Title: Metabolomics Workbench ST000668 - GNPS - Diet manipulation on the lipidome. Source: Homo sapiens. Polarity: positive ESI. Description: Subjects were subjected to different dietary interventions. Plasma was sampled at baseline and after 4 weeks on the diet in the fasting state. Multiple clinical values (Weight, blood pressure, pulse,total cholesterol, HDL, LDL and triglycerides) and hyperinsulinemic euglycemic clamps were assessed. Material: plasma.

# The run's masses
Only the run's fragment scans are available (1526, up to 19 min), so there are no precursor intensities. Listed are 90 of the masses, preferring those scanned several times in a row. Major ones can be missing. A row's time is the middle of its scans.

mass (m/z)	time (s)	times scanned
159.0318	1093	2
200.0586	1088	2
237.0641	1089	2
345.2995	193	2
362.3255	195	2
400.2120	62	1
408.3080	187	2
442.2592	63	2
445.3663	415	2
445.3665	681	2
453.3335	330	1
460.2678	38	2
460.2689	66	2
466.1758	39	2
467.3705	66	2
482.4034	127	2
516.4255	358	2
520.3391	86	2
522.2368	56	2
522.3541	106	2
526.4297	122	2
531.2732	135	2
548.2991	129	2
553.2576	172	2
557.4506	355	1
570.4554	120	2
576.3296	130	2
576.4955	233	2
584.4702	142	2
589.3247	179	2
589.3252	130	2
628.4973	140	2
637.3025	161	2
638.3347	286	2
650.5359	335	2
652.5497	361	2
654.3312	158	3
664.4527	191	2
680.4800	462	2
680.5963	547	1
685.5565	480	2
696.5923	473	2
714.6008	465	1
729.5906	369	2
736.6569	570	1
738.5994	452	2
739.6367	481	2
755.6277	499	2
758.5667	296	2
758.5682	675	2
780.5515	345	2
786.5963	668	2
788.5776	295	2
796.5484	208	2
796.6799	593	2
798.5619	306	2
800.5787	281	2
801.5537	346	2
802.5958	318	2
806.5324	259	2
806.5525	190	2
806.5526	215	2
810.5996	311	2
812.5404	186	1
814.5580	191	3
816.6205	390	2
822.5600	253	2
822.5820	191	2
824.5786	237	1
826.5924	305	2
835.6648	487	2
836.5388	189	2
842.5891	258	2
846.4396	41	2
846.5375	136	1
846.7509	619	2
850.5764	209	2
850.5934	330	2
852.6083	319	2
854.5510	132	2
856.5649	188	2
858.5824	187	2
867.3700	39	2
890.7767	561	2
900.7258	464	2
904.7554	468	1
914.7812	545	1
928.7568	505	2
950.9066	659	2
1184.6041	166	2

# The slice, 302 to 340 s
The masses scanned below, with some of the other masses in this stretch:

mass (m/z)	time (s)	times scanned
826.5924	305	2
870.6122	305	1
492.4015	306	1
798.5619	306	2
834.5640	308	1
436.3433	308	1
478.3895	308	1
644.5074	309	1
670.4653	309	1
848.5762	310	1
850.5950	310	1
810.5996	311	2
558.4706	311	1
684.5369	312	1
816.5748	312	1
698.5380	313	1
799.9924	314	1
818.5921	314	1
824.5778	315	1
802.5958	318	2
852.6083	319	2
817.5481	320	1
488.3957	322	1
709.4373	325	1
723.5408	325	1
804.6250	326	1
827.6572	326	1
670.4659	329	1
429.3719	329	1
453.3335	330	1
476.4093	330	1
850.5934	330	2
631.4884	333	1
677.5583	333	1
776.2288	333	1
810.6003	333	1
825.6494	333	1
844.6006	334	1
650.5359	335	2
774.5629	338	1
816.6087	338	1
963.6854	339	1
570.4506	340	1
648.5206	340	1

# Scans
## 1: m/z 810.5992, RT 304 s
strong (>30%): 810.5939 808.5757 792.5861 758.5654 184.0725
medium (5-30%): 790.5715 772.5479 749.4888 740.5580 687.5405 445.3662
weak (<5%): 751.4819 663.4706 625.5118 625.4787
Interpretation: The ion is C46H85NO8P+. Likely class: Glycerophospholipids.

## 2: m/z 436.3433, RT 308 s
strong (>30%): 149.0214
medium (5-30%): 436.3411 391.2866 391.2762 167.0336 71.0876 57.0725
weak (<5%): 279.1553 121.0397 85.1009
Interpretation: The ion is C26H46NO4+. This scan alone may not settle the call. Some main peaks are unassigned, so the spectrum may be mixed.

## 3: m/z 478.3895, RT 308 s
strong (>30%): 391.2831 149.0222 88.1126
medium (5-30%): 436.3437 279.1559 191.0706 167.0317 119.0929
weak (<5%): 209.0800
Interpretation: Ion formula probably C29H52NO4+.

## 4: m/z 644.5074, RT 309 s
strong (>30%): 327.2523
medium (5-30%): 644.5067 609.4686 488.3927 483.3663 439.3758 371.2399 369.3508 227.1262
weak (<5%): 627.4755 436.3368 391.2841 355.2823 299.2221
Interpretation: The ion is C36H70NO8+.

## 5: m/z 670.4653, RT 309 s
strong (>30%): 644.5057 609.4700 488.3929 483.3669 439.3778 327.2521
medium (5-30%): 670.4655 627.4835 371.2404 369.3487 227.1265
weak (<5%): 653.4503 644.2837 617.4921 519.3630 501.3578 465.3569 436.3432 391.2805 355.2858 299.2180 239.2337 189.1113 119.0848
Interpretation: Ion formula probably C40H64NO7+. The call may need more than this one scan.

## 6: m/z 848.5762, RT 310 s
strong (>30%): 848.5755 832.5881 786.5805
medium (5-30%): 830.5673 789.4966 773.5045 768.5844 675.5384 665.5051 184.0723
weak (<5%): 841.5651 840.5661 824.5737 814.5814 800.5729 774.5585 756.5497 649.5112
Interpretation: Ion formula probably C46H84NNaO9P+.

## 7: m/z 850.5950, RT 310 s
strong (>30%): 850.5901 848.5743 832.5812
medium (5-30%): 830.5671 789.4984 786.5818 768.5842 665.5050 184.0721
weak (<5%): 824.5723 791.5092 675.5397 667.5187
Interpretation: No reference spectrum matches. No confident formula. Neutral losses: H2O to 832.5812, CH2O2 + H2O to 786.5818.

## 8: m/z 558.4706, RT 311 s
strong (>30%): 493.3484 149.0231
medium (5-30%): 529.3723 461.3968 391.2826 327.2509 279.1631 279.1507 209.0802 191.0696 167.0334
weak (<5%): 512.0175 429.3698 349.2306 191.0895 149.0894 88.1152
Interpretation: Ion formula probably C32H64NO6+. Some main peaks are unassigned, so the spectrum may be mixed.

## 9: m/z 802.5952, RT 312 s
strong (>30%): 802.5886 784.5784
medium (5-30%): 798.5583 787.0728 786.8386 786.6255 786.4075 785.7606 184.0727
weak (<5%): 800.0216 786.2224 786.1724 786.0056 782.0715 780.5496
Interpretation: Tentatively the lipid PC 36:2;O (C44H84NO9P, [M+H]+). This scan alone may not settle the call.

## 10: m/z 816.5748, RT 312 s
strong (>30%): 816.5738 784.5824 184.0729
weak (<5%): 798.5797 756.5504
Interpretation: Ion formula probably C44H83NO10P+.

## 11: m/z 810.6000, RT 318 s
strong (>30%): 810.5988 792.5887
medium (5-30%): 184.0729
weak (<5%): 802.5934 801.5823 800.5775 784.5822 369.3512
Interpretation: Ion formula probably C46H85NO8P+. Likely class: Glycerophospholipids.

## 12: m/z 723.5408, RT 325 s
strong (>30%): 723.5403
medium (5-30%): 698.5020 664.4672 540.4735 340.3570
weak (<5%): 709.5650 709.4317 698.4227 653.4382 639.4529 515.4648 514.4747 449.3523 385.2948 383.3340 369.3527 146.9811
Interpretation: Lipid SM 34:2;O2 (C39H77N2O6P, [M+Na]+); chains and positions are not fixed.

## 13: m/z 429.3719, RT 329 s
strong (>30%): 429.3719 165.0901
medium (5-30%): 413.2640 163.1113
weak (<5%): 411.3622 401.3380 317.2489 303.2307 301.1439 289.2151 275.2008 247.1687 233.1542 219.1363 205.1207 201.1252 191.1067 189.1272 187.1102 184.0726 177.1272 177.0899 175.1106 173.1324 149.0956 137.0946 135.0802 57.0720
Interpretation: The ion is C29H49O2+. Likely class: Prenol lipids.
Structure candidates, most likely first:
  0.12 Cc1c(C)c2c(c(C)c1O)C=CC(C)(CCCC(C)CCCC(C)CCCC(C)C)O2 as [M+H]+
  0.09 Tocopherylquinone, CC1=C(C)C(=O)C(CCC(C)(O)CCCC(C)CCCC(C)CCCC(C)C)=C(C)C1=O as [M+H-H2O]+
  0.04 Cc1c(C)c2c(c(C)c1O)CCC(C)(CCCC(C)CCCC(C)CCCC(C)(C)O)O2 as [M+H-H2O]+
  0.03 13-hydroxy-alpha-tocopherol, Cc1c(C)c2c(c(C)c1O)CCC(C)(CCCC(C)CCCC(C)CCCC(C)CO)O2 as [M+H-H2O]+
  0.72 something else

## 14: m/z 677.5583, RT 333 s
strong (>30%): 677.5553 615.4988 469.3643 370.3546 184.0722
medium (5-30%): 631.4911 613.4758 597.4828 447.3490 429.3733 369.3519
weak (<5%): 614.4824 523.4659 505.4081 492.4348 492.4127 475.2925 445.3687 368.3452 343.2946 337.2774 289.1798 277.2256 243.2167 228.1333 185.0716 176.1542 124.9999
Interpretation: Level 3: SM 32:0;O2 | C37H77N2O6P | [M+H]+. Sum composition; the individual chains are not resolved.

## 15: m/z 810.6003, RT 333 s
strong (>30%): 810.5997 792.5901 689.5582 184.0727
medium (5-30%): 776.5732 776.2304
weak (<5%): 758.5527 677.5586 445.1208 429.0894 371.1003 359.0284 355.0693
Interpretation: phosphatidylcholine; PC 38:4; C46H84NO8P; [M+H]+.

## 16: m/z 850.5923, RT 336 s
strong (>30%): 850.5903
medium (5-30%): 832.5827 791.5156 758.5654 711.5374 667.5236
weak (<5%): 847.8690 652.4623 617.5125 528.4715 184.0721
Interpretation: Tentatively the lipid PC 38:3;O (C46H86NO9P, [M+Na]+).

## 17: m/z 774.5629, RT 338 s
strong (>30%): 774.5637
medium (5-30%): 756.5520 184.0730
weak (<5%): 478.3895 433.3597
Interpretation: Probably PC 34:2;O, C42H80NO9P, as [M+H]+.

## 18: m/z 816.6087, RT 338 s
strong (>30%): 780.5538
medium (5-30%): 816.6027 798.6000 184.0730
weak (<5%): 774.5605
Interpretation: Ion formula probably C45H87NO9P+. Some main peaks are unassigned, so the spectrum may be mixed.

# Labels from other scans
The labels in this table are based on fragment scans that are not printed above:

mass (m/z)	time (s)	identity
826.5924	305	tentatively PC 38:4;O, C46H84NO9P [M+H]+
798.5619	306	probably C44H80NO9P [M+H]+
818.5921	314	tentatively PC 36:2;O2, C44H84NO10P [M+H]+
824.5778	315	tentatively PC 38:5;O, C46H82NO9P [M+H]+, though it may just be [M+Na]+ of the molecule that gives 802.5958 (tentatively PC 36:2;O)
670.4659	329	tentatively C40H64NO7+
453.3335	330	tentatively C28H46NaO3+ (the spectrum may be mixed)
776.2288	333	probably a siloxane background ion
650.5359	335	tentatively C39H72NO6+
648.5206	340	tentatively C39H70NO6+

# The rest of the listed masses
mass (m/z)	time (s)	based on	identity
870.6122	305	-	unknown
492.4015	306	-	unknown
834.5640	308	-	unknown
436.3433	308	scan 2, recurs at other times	probably C26H46NO4+ (the spectrum may be mixed) (perhaps background, or a peak's tail)
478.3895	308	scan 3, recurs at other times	tentatively C29H52NO4+ (perhaps background, or a peak's tail)
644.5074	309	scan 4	C36H70NO8+
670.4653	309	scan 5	tentatively C40H64NO7+
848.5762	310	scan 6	tentatively C46H84NNaO9P+
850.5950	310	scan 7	unknown
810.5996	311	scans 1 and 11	C46H85NO8P+
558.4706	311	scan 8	tentatively C32H64NO6+ (the spectrum may be mixed)
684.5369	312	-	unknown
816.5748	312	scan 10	tentatively C44H83NO10P+
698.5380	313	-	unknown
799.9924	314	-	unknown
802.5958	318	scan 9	tentatively PC 36:2;O, C44H84NO9P [M+H]+
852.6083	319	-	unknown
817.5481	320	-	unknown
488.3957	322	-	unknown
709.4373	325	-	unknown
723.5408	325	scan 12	SM 34:2;O2, C39H77N2O6P [M+Na]+
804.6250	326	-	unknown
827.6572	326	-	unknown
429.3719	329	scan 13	C29H49O2+
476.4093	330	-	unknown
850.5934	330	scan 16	tentatively PC 38:3;O, C46H86NO9P [M+Na]+
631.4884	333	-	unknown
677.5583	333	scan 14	SM 32:0;O2, C37H77N2O6P [M+H]+
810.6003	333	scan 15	PC 38:4, C46H84NO8P [M+H]+
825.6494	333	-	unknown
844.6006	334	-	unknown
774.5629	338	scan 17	likely PC 34:2;O, C42H80NO9P [M+H]+
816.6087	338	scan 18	tentatively C45H87NO9P+ (the spectrum may be mixed)
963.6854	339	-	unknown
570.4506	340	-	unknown